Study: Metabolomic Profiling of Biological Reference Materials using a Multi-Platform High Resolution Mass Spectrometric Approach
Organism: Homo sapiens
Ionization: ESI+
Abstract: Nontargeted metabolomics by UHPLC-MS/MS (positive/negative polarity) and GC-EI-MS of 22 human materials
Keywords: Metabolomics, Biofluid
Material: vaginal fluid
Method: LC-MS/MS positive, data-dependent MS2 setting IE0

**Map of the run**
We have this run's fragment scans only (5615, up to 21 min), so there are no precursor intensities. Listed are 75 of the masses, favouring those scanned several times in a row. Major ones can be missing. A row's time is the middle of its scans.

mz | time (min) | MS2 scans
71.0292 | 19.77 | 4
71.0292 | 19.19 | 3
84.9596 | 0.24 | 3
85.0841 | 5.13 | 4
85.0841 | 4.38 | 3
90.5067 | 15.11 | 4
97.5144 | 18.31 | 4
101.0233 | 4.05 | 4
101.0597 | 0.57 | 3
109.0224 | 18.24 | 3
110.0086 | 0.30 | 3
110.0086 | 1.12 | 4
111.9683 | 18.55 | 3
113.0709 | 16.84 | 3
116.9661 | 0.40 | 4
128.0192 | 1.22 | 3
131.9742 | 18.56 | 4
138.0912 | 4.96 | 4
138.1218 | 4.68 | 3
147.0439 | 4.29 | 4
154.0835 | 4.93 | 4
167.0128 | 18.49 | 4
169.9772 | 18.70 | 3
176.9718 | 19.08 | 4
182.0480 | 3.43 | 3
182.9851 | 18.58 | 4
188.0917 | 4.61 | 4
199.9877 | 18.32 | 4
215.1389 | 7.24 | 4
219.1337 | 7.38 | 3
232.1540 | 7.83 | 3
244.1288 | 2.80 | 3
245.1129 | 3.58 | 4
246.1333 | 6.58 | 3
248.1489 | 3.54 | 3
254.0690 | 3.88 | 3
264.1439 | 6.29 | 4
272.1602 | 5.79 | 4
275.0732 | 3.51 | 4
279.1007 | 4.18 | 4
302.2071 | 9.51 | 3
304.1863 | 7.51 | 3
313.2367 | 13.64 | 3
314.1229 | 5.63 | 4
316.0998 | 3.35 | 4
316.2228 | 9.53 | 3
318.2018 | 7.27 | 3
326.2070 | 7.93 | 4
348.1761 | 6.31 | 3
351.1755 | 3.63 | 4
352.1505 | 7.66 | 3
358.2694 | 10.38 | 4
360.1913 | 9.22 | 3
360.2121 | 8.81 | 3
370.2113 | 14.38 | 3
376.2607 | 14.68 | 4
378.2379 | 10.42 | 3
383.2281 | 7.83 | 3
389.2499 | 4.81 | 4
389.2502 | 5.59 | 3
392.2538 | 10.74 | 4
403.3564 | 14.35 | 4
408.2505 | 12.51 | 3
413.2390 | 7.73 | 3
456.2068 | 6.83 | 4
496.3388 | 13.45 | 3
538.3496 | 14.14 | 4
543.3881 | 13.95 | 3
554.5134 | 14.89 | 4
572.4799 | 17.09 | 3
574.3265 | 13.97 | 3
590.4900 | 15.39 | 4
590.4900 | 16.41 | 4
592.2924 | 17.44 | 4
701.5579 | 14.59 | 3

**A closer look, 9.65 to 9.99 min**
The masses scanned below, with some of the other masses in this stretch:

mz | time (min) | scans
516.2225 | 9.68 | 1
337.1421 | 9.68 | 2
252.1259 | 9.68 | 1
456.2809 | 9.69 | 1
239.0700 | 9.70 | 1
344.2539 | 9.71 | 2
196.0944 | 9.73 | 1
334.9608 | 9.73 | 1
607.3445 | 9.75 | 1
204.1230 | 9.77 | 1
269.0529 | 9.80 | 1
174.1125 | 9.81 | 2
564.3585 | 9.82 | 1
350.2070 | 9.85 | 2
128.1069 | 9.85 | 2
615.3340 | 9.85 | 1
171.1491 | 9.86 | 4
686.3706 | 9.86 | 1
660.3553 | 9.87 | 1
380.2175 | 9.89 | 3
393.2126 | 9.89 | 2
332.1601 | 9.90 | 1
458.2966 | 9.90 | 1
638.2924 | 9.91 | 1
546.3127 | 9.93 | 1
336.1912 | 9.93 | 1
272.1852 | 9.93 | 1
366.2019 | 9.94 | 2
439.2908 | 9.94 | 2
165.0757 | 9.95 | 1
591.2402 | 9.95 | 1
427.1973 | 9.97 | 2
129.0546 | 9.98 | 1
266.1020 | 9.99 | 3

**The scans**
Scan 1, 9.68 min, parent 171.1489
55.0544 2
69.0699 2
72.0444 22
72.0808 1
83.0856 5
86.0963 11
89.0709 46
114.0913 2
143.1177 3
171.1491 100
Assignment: Likely formula C9H18N2O ([M+H]+, ion C9H19N2O+).
Structure candidates for C9H18N2O [M+H]+, most likely first: 3-Cyclohexyl-1,1-dimethylurea, CN(C)C(=O)NC1CCCCC1, p=22%; none of these, p=78%
Peak assignments: 55.0544 = C4H7+ loss of C5H12N2O; 69.0699 = C5H9+ loss of C4H10N2O; 72.0444 = C3H6NO+ loss of C6H13N; 83.0856 = C6H11+ loss of C3H8N2O; 86.0963 = C5H12N+ loss of C4H7NO; 89.0709 = C3H9N2O+ loss of C6H10; 143.1177 = C7H15N2O+ loss of C2H4; 171.1491 = C9H19N2O+ (precursor)

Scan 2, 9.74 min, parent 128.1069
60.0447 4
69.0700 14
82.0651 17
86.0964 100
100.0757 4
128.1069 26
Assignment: The ion is C7H14NO+.
Structure candidates, most likely first: 3-Amino-5-methylhexanoic acid, CC(C)CC(N)CC(=O)O as [M+H-H2O]+, p=24%; 4-butylazetidin-2-one, CCCCC1CC(=O)N1 as [M+H]+, p=5%; 3-Amino-4-methylhexanoic acid, CCC(C)C(N)CC(=O)O as [M+H-H2O]+, p=4%; 4-(2-methylpropyl)azetidin-2-one, CC(C)CC1CC(=O)N1 as [M+H]+, p=3%; none of these, p=64%
Peak assignments: 60.0447 = C2H6NO+ loss of C5H8; 69.0700 = C5H9+ loss of C2H5NO; 82.0651 = C5H8N+ loss of C2H6O; 86.0964 = C5H12N+ loss of C2H2O; 128.1069 = C7H14NO+ (precursor)

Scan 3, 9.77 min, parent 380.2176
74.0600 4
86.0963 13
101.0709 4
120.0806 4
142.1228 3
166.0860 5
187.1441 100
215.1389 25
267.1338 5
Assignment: Likely formula C19H29N3O5 ([M+H]+, ion C19H30N3O5+).
Structure candidates for C19H29N3O5 [M+H]+, most likely first: Thr-Ile-Phe, CCC(C)C(NC(=O)C(N)C(C)O)C(=O)NC(Cc1ccccc1)C(=O)O, p=44%; Thr-Leu-Phe, CC(C)CC(NC(=O)C(N)C(C)O)C(=O)NC(Cc1ccccc1)C(=O)O, p=7%; none of these, p=49%
Peak assignments: 86.0963 = C5H12N+; 101.0709 = C4H9N2O+; 166.0860 = C9H12NO2+; 187.1441 = C9H19N2O2+ loss of C10H11NO3; 215.1389 = C10H19N2O3+ loss of C9H11NO2; 267.1338 = C13H19N2O4+ loss of C6H11NO

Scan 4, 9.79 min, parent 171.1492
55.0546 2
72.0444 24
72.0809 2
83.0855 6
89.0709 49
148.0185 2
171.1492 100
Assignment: Likely formula C9H18N2O ([M+H]+, ion C9H19N2O+).
Structure candidates for C9H18N2O [M+H]+, most likely first: 3-Cyclohexyl-1,1-dimethylurea, CN(C)C(=O)NC1CCCCC1, p=28%; none of these, p=72%
Peak assignments: 72.0444 = C3H6NO+ loss of C6H13N; 83.0855 = C6H11+ loss of C3H8N2O; 89.0709 = C3H9N2O+ loss of C6H10; 171.1492 = C9H19N2O+ (precursor)

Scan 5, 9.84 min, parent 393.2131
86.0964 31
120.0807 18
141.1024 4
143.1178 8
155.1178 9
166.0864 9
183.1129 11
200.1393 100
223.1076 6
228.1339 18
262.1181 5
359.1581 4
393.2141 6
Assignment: Tentatively Asn-Ile-Phe, CCC(C)C(NC(=O)C(N)CC(N)=O)C(=O)NC(Cc1ccccc1)C(=O)O or a related isomer (C19H28N4O5, [M+H]+). Likely class: Polypeptides.
Structure candidates for C19H28N4O5 [M+H]+, most likely first: Asn-Ile-Phe, CCC(C)C(NC(=O)C(N)CC(N)=O)C(=O)NC(Cc1ccccc1)C(=O)O, p=9%; Asn-Leu-Phe, CC(C)CC(NC(=O)C(N)CC(N)=O)C(=O)NC(Cc1ccccc1)C(=O)O, p=8%; none of these, p=83%
Peak assignments: 86.0964 = C5H12N+; 120.0807 = C8H10N+; 141.1024 = C7H13N2O+; 143.1178 = C7H15N2O+; 155.1178 = C8H15N2O+; 166.0864 = C9H12NO2+; 183.1129 = C9H15N2O2+; 200.1393 = C9H18N3O2+ loss of C10H11NO3; 223.1076 = C11H15N2O3+ loss of C8H14N2O2; 228.1339 = C10H18N3O3+ loss of C9H11NO2; 262.1181 = C13H16N3O3+ loss of C6H13NO2; 393.2141 = C19H29N4O5+ (precursor)

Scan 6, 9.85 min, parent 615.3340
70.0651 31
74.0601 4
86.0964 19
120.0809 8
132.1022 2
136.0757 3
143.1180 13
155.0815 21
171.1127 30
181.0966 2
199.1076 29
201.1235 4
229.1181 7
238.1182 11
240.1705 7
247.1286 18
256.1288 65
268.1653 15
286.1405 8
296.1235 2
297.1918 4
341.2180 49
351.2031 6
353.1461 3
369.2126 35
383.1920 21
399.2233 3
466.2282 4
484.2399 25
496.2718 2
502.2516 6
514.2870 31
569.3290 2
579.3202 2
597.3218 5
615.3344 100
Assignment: Likely formula C27H46N6O10 ([M+H]+, ion C27H47N6O10+).
Peak assignments: 70.0651 = C4H8N+; 74.0601 = C3H8NO+; 86.0964 = C5H12N+; 120.0809 = C8H10N+; 136.0757 = C8H10NO+; 143.1180 = C7H15N2O+; 155.0815 = C7H11N2O2+; 171.1127 = C8H15N2O2+; 199.1076 = C9H15N2O3+; 201.1235 = C9H17N2O3+; 229.1181 = C10H17N2O4+; 238.1182 = C11H16N3O3+; 240.1705 = C12H22N3O2+; 247.1286 = C10H19N2O5+; 256.1288 = C11H18N3O4+; 268.1653 = C13H22N3O3+; 286.1405 = C12H20N3O5+; 297.1918 = C14H25N4O3+; 351.2031 = C17H27N4O4+; 353.1461 = C15H21N4O6+; 466.2282 = C21H32N5O7+ loss of C6H15NO3; 484.2399 = C21H34N5O8+ loss of C6H13NO2; 502.2516 = C21H36N5O9+ loss of C6H11NO; 514.2870 = C23H40N5O8+ loss of C4H7NO2; 615.3344 = C27H47N6O10+ (precursor)

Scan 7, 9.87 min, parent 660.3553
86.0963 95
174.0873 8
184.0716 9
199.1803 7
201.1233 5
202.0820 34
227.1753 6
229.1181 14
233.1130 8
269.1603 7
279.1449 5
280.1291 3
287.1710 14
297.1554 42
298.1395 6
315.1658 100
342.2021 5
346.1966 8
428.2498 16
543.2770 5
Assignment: Likely formula C28H49N7O11 ([M+H]+, ion C28H50N7O11+). Likely class: Carboxylic acids and derivatives.
Peak assignments: 86.0963 = C5H12N+; 174.0873 = C6H12N3O3+; 184.0716 = C7H10N3O3+; 199.1803 = C11H23N2O+; 201.1233 = C9H17N2O3+; 202.0820 = C7H12N3O4+; 227.1753 = C12H23N2O2+; 229.1181 = C10H17N2O4+; 233.1130 = C9H17N2O5+; 279.1449 = C13H19N4O3+; 287.1710 = C12H23N4O4+; 297.1554 = C13H21N4O4+; 298.1395 = C13H20N3O5+; 342.2021 = C16H28N3O5+; 346.1966 = C15H28N3O6+; 543.2770 = C23H39N6O9+ loss of C5H11NO2

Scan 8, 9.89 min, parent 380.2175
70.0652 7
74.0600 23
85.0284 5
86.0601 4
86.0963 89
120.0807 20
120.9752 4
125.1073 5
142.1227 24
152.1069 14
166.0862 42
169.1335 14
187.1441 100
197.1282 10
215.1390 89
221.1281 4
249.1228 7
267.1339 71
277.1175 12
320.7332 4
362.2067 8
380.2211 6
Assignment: Tentatively Ile-Thr-Phe, CCC(C)C(N)C(=O)NC(C(=O)NC(Cc1ccccc1)C(=O)O)C(C)O or a related isomer (C19H29N3O5, [M+H]+).
Peak assignments: 70.0652 = C4H8N+; 74.0600 = C3H8NO+; 85.0284 = C4H5O2+; 86.0963 = C5H12N+; 120.0807 = C8H10N+; 125.1073 = C7H13N2+; 142.1227 = C8H16NO+; 152.1069 = C9H14NO+; 166.0862 = C9H12NO2+; 169.1335 = C9H17N2O+; 187.1441 = C9H19N2O2+ loss of C10H11NO3; 197.1282 = C10H17N2O2+ loss of C9H13NO3; 215.1390 = C10H19N2O3+ loss of C9H11NO2; 249.1228 = C13H17N2O3+ loss of C6H13NO2; 267.1339 = C13H19N2O4+ loss of C6H11NO; 277.1175 = C14H17N2O4+ loss of C5H13NO; 362.2067 = C19H28N3O4+ loss of H2O; 380.2211 = C19H30N3O5+ (precursor)

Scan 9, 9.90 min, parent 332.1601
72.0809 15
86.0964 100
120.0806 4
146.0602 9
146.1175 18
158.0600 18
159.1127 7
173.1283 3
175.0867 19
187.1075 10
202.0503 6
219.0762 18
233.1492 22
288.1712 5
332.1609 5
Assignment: The ion is C17H22N3O4+.
Peak assignments: 72.0809 = C4H10N+; 86.0964 = C5H12N+; 120.0806 = C8H10N+; 146.0602 = C9H8NO+ loss of C8H14N2O3; 146.1175 = C7H16NO2+ loss of C10H6N2O2; 158.0600 = C10H8NO+ loss of C7H14N2O3; 159.1127 = C7H15N2O2+ loss of C10H7NO2; 175.0867 = C10H11N2O+ loss of C7H11NO3; 187.1075 = C8H15N2O3+ loss of C9H7NO; 202.0503 = C11H8NO3+ loss of C6H14N2O; 219.0762 = C11H11N2O3+ loss of C6H11NO; 288.1712 = C16H22N3O2+ loss of CO2; 332.1609 = C17H22N3O4+ (precursor)

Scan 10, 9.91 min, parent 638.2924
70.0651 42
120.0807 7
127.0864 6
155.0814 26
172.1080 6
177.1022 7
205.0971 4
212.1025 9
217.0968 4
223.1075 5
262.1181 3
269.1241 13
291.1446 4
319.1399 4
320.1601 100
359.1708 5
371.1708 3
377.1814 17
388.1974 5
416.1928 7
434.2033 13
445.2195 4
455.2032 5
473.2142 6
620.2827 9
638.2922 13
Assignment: Likely formula C31H39N7O8 ([M+H]+, ion C31H40N7O8+).
Peak assignments: 70.0651 = C4H8N+; 120.0807 = C8H10N+; 127.0864 = C6H11N2O+; 155.0814 = C7H11N2O2+; 172.1080 = C7H14N3O2+; 177.1022 = C10H13N2O+; 205.0971 = C11H13N2O2+; 212.1025 = C9H14N3O3+; 217.0968 = C12H13N2O2+; 223.1075 = C11H15N2O3+; 269.1241 = C11H17N4O4+; 319.1399 = C15H19N4O4+; 320.1601 = C16H22N3O4+; 377.1814 = C18H25N4O5+; 416.1928 = C20H26N5O5+; 434.2033 = C20H28N5O6+; 455.2032 = C22H27N6O5+ loss of C9H13NO3; 473.2142 = C22H29N6O6+ loss of C9H11NO2; 620.2827 = C31H38N7O7+ loss of H2O; 638.2922 = C31H40N7O8+ (precursor)

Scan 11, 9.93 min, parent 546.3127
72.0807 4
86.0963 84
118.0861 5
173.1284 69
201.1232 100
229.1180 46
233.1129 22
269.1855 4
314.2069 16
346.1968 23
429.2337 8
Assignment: Likely formula C24H43N5O9 ([M+H]+, ion C24H44N5O9+).
Peak assignments: 86.0963 = C5H12N+; 118.0861 = C5H12NO2+; 173.1284 = C8H17N2O2+; 201.1232 = C9H17N2O3+; 229.1180 = C10H17N2O4+; 233.1129 = C9H17N2O5+; 314.2069 = C15H28N3O4+; 346.1968 = C15H28N3O6+; 429.2337 = C19H33N4O7+ loss of C5H11NO2

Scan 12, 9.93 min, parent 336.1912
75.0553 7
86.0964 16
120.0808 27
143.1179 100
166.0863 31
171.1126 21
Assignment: Likely formula C17H25N3O4 ([M+H]+, ion C17H26N3O4+).
Structure candidates for C17H25N3O4 [M+H]+, most likely first: Gly-Leu-Phe, CC(C)CC(NC(=O)CN)C(=O)NC(Cc1ccccc1)C(=O)O, p=20%; Leu-Gly-Phe, CC(C)CC(N)C(=O)NCC(=O)NC(Cc1ccccc1)C(=O)O, p=5%; Val-Ala-Phe, CC(NC(=O)C(N)C(C)C)C(=O)NC(Cc1ccccc1)C(=O)O, p=4%; none of these, p=71%
Peak assignments: 75.0553 = C2H7N2O+; 86.0964 = C5H12N+; 120.0808 = C8H10N+; 143.1179 = C7H15N2O+ loss of C10H11NO3; 166.0863 = C9H12NO2+ loss of C8H14N2O2; 171.1126 = C8H15N2O2+ loss of C9H11NO2

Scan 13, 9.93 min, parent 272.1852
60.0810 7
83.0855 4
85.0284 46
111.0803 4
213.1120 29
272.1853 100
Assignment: [M+H]+ of CAR 7:1, C14H25NO4 (rule-based lipid annotation). Double-bond position and branching are not determined.
Peak assignments: 60.0810 = C3H10N+; 83.0855 = C6H11+ loss of C8H15NO4; 85.0284 = C4H5O2+ loss of C10H21NO2; 111.0803 = C7H11O+ loss of C7H15NO3; 213.1120 = C11H17O4+ loss of C3H9N; 272.1853 = C14H26NO4+ (precursor)

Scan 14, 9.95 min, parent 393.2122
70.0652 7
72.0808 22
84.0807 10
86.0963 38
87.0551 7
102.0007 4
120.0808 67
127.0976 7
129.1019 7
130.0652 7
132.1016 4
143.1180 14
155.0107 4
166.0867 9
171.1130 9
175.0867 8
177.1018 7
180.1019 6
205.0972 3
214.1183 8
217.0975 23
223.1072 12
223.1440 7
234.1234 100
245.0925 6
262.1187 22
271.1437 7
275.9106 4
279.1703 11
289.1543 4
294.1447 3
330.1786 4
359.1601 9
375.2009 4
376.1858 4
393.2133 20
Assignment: Tentatively Asn-Phe-Leu, CC(C)CC(NC(=O)C(Cc1ccccc1)NC(=O)C(N)CC(N)=O)C(=O)O or a related isomer (C19H28N4O5, [M+H]+).
Structure candidates for C19H28N4O5 [M+H]+, most likely first: Asn-Phe-Leu, CC(C)CC(NC(=O)C(Cc1ccccc1)NC(=O)C(N)CC(N)=O)C(=O)O, p=32%; Asn-Phe-Ile, CCC(C)C(NC(=O)C(Cc1ccccc1)NC(=O)C(N)CC(N)=O)C(=O)O, p=9%; none of these, p=59%
Peak assignments: 70.0652 = C4H8N+; 72.0808 = C4H10N+; 84.0807 = C5H10N+; 86.0963 = C5H12N+; 87.0551 = C3H7N2O+; 120.0808 = C8H10N+; 127.0976 = C5H11N4+; 129.1019 = C6H13N2O+; 130.0652 = C9H8N+; 132.1016 = C6H14NO2+; 143.1180 = C7H15N2O+; 166.0867 = C9H12NO2+; 171.1130 = C8H15N2O2+; 175.0867 = C10H11N2O+; 177.1018 = C10H13N2O+; 180.1019 = C10H14NO2+; 214.1183 = C9H16N3O3+ loss of C10H13NO2; 217.0975 = C12H13N2O2+ loss of C7H16N2O3; 223.1072 = C11H15N2O3+ loss of C8H14N2O2; 223.1440 = C12H19N2O2+ loss of C7H10N2O3; 234.1234 = C12H16N3O2+ loss of C7H13NO3; 245.0925 = C13H13N2O3+ loss of C6H16N2O2; 262.1187 = C13H16N3O3+ loss of C6H13NO2; 271.1437 = C16H19N2O2+ loss of C3H10N2O3; 279.1703 = C15H23N2O3+ loss of C4H6N2O2; 393.2133 = C19H29N4O5+ (precursor)

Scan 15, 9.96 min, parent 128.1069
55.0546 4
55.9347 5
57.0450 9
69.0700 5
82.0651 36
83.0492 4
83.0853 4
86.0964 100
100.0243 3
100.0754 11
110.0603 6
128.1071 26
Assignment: The ion is C7H14NO+.
Structure candidates, most likely first: 3-Amino-5-methylhexanoic acid, CC(C)CC(N)CC(=O)O as [M+H-H2O]+, p=24%; 4-butylazetidin-2-one, CCCCC1CC(=O)N1 as [M+H]+, p=5%; 3-Amino-4-methylhexanoic acid, CCC(C)C(N)CC(=O)O as [M+H-H2O]+, p=4%; 4-(2-methylpropyl)azetidin-2-one, CC(C)CC1CC(=O)N1 as [M+H]+, p=3%; none of these, p=64%
Peak assignments: 55.0546 = C4H7+ loss of C3H7NO; 69.0700 = C5H9+ loss of C2H5NO; 82.0651 = C5H8N+ loss of C2H6O; 83.0492 = C5H7O+ loss of C2H7N; 83.0853 = C6H11+ loss of CH3NO; 86.0964 = C5H12N+ loss of C2H2O; 100.0754 = C5H10NO+ loss of C2H4; 128.1071 = C7H14NO+ (precursor)

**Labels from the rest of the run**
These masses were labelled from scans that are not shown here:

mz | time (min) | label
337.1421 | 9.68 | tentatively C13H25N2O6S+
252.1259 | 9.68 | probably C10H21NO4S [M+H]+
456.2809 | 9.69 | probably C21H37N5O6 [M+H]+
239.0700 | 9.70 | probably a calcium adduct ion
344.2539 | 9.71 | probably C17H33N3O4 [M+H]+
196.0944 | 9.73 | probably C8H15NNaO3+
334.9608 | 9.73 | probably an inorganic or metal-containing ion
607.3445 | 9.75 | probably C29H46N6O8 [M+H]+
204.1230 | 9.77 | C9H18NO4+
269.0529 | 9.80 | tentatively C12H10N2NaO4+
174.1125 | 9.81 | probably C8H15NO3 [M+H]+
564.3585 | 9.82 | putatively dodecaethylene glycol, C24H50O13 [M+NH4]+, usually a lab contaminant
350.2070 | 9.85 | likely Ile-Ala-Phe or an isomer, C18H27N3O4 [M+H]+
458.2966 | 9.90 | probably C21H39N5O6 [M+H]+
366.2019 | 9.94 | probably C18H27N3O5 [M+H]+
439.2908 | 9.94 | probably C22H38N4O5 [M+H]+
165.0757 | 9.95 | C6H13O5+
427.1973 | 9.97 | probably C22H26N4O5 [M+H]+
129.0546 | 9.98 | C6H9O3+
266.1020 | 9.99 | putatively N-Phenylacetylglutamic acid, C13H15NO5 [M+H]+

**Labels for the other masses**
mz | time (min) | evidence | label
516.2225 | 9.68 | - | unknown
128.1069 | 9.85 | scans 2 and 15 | C7H14NO+
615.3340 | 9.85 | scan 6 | probably C27H46N6O10 [M+H]+
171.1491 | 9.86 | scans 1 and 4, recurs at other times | probably C9H18N2O [M+H]+ (perhaps background, or a peak's tail)
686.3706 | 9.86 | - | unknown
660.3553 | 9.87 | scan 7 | probably C28H49N7O11 [M+H]+
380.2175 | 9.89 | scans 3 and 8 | tentatively Ile-Thr-Phe or an isomer, C19H29N3O5 [M+H]+
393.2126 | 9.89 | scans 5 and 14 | tentatively Asn-Ile-Phe or an isomer, C19H28N4O5 [M+H]+
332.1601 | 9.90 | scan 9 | C17H22N3O4+
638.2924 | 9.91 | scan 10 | probably C31H39N7O8 [M+H]+
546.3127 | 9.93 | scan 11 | probably C24H43N5O9 [M+H]+
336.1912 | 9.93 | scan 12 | probably C17H25N3O4 [M+H]+
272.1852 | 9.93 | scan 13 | CAR 7:1, C14H25NO4 [M+H]+
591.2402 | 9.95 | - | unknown